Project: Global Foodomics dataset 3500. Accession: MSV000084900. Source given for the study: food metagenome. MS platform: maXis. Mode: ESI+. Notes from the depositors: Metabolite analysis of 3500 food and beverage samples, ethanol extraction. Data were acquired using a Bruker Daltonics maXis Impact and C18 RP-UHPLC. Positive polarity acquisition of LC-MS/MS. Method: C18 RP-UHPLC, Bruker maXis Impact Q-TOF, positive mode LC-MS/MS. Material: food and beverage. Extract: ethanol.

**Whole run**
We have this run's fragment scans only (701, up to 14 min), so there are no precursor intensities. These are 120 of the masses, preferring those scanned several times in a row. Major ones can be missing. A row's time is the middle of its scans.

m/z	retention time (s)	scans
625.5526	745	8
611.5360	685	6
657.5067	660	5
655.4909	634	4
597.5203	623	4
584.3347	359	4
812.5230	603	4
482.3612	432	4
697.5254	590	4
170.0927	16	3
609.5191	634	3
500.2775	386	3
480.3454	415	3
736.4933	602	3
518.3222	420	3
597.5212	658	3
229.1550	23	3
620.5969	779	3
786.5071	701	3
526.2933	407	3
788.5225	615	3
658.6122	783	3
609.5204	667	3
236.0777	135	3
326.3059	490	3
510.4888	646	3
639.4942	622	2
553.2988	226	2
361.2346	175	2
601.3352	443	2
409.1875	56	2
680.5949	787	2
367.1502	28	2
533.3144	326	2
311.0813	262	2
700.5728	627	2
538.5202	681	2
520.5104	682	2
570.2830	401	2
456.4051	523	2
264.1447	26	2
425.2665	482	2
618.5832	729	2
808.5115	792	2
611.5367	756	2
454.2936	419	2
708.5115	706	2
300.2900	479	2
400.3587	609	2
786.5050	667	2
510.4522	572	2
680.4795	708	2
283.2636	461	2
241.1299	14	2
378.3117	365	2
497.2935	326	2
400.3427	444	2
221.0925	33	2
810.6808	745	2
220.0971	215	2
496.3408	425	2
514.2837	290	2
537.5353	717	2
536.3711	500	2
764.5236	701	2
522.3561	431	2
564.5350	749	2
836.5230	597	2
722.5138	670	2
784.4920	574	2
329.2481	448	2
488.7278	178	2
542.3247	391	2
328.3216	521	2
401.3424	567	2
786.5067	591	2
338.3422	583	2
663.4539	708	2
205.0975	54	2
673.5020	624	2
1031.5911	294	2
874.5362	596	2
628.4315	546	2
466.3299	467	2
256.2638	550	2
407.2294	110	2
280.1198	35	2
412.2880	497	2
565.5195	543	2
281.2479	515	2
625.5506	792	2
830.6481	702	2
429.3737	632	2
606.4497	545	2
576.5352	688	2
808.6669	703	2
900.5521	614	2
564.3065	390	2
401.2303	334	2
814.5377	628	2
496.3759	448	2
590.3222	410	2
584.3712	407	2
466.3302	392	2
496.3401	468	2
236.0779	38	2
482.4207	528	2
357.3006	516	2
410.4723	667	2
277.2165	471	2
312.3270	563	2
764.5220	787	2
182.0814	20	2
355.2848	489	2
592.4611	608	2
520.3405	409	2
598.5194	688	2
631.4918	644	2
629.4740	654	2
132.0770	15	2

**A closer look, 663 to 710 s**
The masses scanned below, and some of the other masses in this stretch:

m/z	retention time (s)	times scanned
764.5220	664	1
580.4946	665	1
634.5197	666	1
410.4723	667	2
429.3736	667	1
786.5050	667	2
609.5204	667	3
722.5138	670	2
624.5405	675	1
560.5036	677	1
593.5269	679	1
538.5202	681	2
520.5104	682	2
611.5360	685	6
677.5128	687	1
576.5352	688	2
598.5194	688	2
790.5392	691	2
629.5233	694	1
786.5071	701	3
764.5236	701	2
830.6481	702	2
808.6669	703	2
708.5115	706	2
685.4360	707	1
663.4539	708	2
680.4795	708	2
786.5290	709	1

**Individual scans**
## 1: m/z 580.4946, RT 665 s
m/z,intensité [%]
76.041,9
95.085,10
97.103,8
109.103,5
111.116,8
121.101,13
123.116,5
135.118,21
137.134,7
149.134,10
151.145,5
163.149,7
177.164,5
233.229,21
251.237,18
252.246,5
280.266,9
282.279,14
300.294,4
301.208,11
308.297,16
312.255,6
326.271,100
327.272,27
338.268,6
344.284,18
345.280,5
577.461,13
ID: Best ion formula, uncertain: C35H66NO5+.

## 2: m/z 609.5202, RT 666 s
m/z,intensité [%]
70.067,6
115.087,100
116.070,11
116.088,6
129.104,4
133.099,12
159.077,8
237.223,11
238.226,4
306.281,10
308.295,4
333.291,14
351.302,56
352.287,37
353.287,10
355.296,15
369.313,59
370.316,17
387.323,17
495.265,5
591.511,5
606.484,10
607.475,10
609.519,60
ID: Likely formula C36H68N2O5 ([M+H]+, ion C36H69N2O5+). Likely class: Carboxylic acids and derivatives.
Chance of each structure for C36H68N2O5 [M+H]+: CCCCCC=CCCCCCCCC(=O)OC(CCCCCCCC)CCCCCCC(=O)NC(CCCN)C(=O)O (10%); something else (90%)
Peak assignments: 609.519: C36H69N2O5+ (precursor); 591.511: C36H67N2O4+; 387.323: C21H43N2O4+; 369.313: C21H41N2O3+; 355.296: C20H39N2O3+; 351.302: C21H39N2O2+; 333.291: C21H37N2O+; 308.295: C20H38NO+; 306.281: C20H36NO+; 159.077: C6H11N2O3+; 115.087: C5H11N2O+

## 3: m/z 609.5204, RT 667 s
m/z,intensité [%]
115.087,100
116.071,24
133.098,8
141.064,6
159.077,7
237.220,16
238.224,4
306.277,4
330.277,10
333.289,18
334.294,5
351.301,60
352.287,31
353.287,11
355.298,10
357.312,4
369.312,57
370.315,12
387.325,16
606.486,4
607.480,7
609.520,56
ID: Likely formula C36H68N2O5 ([M+H]+, ion C36H69N2O5+). Likely class: Carboxylic acids and derivatives.
Chance of each structure for C36H68N2O5 [M+H]+: CCCCCC=CCCCCCCCC(=O)OC(CCCCCCCC)CCCCCCC(=O)NC(CCCN)C(=O)O (10%); something else (90%)
Peak assignments: 609.520: C36H69N2O5+ (precursor); 369.312: C21H41N2O3+; 357.312: C20H41N2O3+; 355.298: C20H39N2O3+; 351.301: C21H39N2O2+; 159.077: C6H11N2O3+; 133.098: C5H13N2O2+; 116.071: C5H10NO2+; 115.087: C5H11N2O+

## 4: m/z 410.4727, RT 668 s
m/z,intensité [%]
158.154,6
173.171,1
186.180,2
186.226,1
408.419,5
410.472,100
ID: Best ion formula, uncertain: C28H60N+.

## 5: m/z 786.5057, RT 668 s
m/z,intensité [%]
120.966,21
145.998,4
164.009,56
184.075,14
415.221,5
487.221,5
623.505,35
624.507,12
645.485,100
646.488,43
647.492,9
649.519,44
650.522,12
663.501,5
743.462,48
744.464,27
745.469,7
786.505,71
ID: Ion formula C43H74NNaO8P+; adduct and structure open.

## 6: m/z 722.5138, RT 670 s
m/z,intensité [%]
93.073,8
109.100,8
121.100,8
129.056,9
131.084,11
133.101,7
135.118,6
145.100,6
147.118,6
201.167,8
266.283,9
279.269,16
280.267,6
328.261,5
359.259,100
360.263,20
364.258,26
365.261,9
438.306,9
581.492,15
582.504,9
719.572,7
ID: Ion formula C41H73NO7P+; adduct and structure open. Likely class: Glycerophospholipids. This scan alone may not settle the call.
Peak assignments: 582.504: C35H69NO3P+; 359.259: C23H35O3+; 279.269: C19H35O+; 147.118: C11H15+; 135.118: C10H15+; 133.101: C10H13+

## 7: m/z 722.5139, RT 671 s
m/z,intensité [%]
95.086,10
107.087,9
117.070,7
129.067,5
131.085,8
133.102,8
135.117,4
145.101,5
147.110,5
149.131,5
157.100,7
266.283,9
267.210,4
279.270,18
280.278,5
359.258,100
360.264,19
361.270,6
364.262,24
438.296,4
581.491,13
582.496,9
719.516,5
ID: Likely formula C41H72NO7P ([M+H]+, ion C41H73NO7P+). Likely class: Glycerophospholipids.
Peak assignments: 364.262: C18H39NO4P+; 359.258: C23H35O3+; 279.270: C19H35O+; 267.210: C13H32O3P+; 145.101: C11H13+; 135.117: C10H15+; 133.102: C10H13+; 131.085: C10H11+; 117.070: C9H9+; 95.086: C7H11+

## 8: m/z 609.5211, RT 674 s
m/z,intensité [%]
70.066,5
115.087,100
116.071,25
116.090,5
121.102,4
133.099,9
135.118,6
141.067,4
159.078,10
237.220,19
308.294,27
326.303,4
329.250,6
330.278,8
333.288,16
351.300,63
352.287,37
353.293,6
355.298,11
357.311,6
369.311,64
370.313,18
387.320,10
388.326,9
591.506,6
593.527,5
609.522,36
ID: Likely formula C36H68N2O5 ([M+H]+, ion C36H69N2O5+).

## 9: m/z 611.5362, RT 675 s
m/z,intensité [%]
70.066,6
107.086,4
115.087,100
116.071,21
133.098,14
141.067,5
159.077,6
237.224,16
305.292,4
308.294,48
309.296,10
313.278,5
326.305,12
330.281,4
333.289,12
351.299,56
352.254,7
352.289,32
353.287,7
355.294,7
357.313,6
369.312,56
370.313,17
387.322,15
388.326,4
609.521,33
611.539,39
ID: Best ion formula, uncertain: C36H71N2O5+. This spectrum alone may not be enough to confirm it.

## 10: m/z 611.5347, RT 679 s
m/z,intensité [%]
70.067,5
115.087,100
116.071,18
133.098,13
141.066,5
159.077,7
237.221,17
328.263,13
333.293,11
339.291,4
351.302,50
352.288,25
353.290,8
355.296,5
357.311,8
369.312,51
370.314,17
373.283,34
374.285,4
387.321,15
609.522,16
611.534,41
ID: Likely formula C36H70N2O5 ([M+H]+, ion C36H71N2O5+). Likely class: Carboxylic acids and derivatives.
Chance of each structure for C36H70N2O5 [M+H]+: CCCCCCCCCCCCCC(CC(=O)NC(CCCN)C(=O)O)OC(=O)CCCCCCCCCCCC(C)C (in silico) (8%); CCCCCCCCCCCCCCC(=O)OC(CCCCCCCCCCCCC)CC(=O)NC(CCCN)C(=O)O (in silico) (3%); CC(C)CCCCCCCCCCCC(=O)OC(CCCCCCCCCCC(C)C)CC(=O)NC(CCCN)C(=O)O (in silico) (3%); something else (86%)
Peak assignments: 611.534: C36H71N2O5+ (precursor); 369.312: C21H41N2O3+; 357.311: C20H41N2O3+; 355.296: C20H39N2O3+; 351.302: C21H39N2O2+; 339.291: C21H39O3+; 237.221: C16H29O+; 159.077: C6H11N2O3+; 141.066: C6H9N2O2+; 133.098: C5H13N2O2+; 116.071: C5H10NO2+; 115.087: C5H11N2O+

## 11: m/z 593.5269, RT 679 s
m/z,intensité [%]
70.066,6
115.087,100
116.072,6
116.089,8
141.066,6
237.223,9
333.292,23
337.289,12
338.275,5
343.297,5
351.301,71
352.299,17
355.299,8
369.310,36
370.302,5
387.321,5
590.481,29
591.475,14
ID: Best ion formula, uncertain: C36H69N2O4+. Another ion of the same compound would help confirm this.
Peak assignments: 351.301: C21H39N2O2+; 343.297: C19H39N2O3+; 141.066: C6H9N2O2+; 116.072: C5H10NO2+; 115.087: C5H11N2O+; 70.066: C4H8N+

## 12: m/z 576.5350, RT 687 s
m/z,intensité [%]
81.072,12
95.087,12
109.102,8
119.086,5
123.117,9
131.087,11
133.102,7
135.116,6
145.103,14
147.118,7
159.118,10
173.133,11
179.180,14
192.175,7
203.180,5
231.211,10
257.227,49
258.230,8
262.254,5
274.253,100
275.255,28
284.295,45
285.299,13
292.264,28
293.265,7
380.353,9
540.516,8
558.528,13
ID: Likely formula C37H69NO3 ([M+H]+, ion C37H70NO3+). Likely class: Sphingolipids.
Peak assignments: 558.528: C37H68NO2+; 540.516: C37H66NO+; 380.353: C24H46NO2+; 292.264: C19H34NO+; 284.295: C18H38NO+; 274.253: C19H32N+; 262.254: C18H32N+; 257.227: C19H29+; 231.211: C17H27+; 203.180: C15H23+; 192.175: C13H22N+; 179.180: C13H23+; 173.133: C13H17+; 147.118: C11H15+; 133.102: C10H13+; 131.087: C10H11+; 123.117: C9H15+; 119.086: C9H11+; 109.102: C8H13+; 95.087: C7H11+

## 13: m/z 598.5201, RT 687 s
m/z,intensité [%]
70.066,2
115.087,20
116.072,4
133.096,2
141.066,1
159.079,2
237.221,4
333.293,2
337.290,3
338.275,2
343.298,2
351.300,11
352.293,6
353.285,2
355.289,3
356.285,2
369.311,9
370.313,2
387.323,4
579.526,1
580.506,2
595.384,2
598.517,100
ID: Appears at about the same time as scan 12, and the two masses fit one molecule, C37H69NO3, as [M+H]+ there and [M+Na]+ here. That would make the ion C37H69NNaO3+.

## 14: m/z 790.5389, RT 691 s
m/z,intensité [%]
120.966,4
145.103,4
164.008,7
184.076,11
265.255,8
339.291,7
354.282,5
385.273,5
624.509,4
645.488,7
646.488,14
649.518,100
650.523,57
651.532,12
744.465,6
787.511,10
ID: Ion formula C45H77NO8P+; adduct and structure open.

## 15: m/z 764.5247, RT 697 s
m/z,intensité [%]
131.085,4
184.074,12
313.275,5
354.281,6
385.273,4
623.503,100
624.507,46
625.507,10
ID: Best ion formula, uncertain: C43H75NO8P+. This scan alone may not settle the call.

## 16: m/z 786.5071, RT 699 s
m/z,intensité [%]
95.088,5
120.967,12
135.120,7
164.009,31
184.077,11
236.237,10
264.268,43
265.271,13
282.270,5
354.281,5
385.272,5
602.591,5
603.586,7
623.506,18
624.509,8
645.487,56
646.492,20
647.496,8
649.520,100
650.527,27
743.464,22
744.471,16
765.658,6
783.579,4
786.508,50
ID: Best ion formula, uncertain: C43H74NNaO8P+. Likely class: Glycerophospholipids.
Peak assignments: 786.508: C43H74NNaO8P+ (precursor); 744.471: C41H70NaO8P+•; 743.464: C41H69NaO8P+; 649.520: C41H70NaO4+; 623.506: C41H67O4+; 354.281: C24H36NO+; 264.268: C16H35NNa+; 184.077: C12H10NO+; 164.009: C2H8NNaO4P+

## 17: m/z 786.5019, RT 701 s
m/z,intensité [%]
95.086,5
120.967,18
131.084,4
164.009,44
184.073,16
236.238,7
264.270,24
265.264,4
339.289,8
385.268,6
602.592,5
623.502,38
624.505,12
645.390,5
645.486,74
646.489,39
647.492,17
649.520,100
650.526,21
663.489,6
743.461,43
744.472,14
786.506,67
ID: Best ion formula, uncertain: C43H74NNaO8P+. Likely class: Glycerophospholipids.
Peak assignments: 786.506: C43H74NNaO8P+ (precursor); 744.472: C41H70NaO8P+•; 663.489: C41H69NaO3P+; 649.520: C41H70NaO4+; 645.390: C35H59NaO7P+; 339.289: C19H40NaO3+; 264.270: C18H34N+; 236.238: C16H30N+; 164.009: C2H8NNaO4P+; 95.086: C7H11+

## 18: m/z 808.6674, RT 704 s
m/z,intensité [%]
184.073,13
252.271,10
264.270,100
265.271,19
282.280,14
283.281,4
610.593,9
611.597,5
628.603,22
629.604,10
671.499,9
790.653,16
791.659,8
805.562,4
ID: Fragments are those of a hexosylceramide. Mass fits HexCer 18:1;O2/24:2, C48H89NO8, as [M+H]+.
Peak assignments: 628.603: C42H78NO2+; 610.593: C42H76NO+; 282.280: C18H36NO+; 264.270: C18H34N+

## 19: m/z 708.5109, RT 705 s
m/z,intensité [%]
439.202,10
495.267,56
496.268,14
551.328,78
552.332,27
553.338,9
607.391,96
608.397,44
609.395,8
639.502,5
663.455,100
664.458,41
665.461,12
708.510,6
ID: Candidate ion formulas, none certain: C46H66N3O3+, score 0.14. Losses from the precursor: C2H7N to 663.455.

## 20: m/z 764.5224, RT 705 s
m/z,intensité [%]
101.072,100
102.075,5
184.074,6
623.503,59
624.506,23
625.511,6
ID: Ion formula C43H75NO8P+; adduct and structure open.

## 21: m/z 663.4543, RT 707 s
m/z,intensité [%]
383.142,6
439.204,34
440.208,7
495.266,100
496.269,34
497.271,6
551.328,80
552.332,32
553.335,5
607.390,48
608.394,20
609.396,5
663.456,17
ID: [M+H]+ of Tris(2,4-di-tert-butylphenyl)phosphate (C42H63O4P); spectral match. CC(C)(C)c1ccc(OP(=O)(Oc2ccc(C(C)(C)C)cc2C(C)(C)C)Oc2ccc(C(C)(C)C)cc2C(C)(C)C)c(C(C)(C)C)c1 Stereochemistry is not determined. Compound class: Organic phosphoric acids and derivatives.
Peak assignments: 663.456: C42H64O4P+ (precursor); 495.266: C30H40O4P+; 439.204: C26H32O4P+; 383.142: C22H24O4P+

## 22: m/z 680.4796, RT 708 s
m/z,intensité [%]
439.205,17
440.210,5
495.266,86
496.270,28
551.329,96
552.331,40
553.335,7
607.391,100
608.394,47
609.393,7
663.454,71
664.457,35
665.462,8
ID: Comes out with scan 21, and together they fit one molecule, C42H63O4P, as [M+H]+ there and [M+NH4]+ here. Likely Tris(2,4-di-tert-butylphenyl)phosphate, CC(C)(C)c1ccc(OP(=O)(Oc2ccc(C(C)(C)C)cc2C(C)(C)C)Oc2ccc(C(C)(C)C)cc2C(C)(C)C)c(C(C)(C)C)c1 (C42H63O4P, [M+NH4]+). Likely class: Organic phosphoric acids and derivatives.
Chance of each structure for C42H63O4P [M+NH4]+: Tris(2,4-di-tert-butylphenyl)phosphate, CC(C)(C)c1ccc(OP(=O)(Oc2ccc(C(C)(C)C)cc2C(C)(C)C)Oc2ccc(C(C)(C)C)cc2C(C)(C)C)c(C(C)(C)C)c1 (75%); something else (25%)
Peak assignments: 663.454: C42H64O4P+; 607.391: C38H56O4P+; 551.329: C34H48O4P+; 495.266: C30H40O4P+; 439.205: C26H32O4P+

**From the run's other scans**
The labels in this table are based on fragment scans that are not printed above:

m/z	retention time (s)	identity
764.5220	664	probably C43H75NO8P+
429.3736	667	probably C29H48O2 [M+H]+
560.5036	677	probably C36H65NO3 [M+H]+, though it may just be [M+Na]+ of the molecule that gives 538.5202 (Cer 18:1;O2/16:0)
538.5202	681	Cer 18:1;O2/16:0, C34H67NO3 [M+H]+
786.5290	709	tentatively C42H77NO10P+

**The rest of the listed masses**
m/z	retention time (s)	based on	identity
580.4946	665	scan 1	tentatively C35H66NO5+
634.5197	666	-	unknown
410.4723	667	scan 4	tentatively C28H60N+
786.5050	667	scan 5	probably C43H74NNaO8P+
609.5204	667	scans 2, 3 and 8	probably C36H68N2O5 [M+H]+
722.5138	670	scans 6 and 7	probably C41H72NO7P [M+H]+
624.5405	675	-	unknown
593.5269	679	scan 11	tentatively C36H69N2O4+
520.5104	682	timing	probably [M+H-H2O]+ of the molecule that gives 538.5202 (Cer 18:1;O2/16:0)
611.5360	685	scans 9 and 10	probably C36H70N2O5 [M+H]+
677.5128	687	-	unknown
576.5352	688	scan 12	probably C37H69NO3 [M+H]+
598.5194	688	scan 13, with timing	probably [M+Na]+ of the molecule that gives 576.5352 (C37H69NO3)
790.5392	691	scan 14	probably C45H77NO8P+
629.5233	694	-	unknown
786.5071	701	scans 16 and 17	tentatively C43H74NNaO8P+
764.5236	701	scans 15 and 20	tentatively C43H75NO8P+
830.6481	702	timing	probably [M+Na]+ of the molecule that gives 808.6669 (HexCer 18:1;O2/24:2)
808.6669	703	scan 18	HexCer 18:1;O2/24:2, C48H89NO8 [M+H]+
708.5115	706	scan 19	unknown
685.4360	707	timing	probably [M+Na]+ of the molecule that gives 663.4539 (putatively Tris(2,4-di-tert-butylphenyl)phosphate), usually a lab contaminant
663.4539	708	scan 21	putatively Tris(2,4-di-tert-butylphenyl)phosphate, C42H63O4P [M+H]+, usually a lab contaminant
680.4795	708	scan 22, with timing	probably [M+NH4]+ of the molecule that gives 663.4539 (putatively Tris(2,4-di-tert-butylphenyl)phosphate), usually a lab contaminant

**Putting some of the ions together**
- At 681 s, 2 masses probably come from one molecule, Cer 18:1;O2/16:0 (C34H67NO3): 538.5202 [M+H]+ and 520.5104 [M+H-H2O]+.
- At 688 s, 2 masses probably come from one molecule, C37H69NO3: 576.5352 [M+H]+ and 598.5194 [M+Na]+.
- At 703 s, 2 masses probably come from one molecule, HexCer 18:1;O2/24:2 (C48H89NO8): 808.6669 [M+H]+ and 830.6481 [M+Na]+.
- At 708 s, 3 masses probably come from one molecule, putatively Tris(2,4-di-tert-butylphenyl)phosphate (C42H63O4P), usually a lab contaminant: 663.4539 [M+H]+, 685.4360 [M+Na]+ and 680.4795 [M+NH4]+.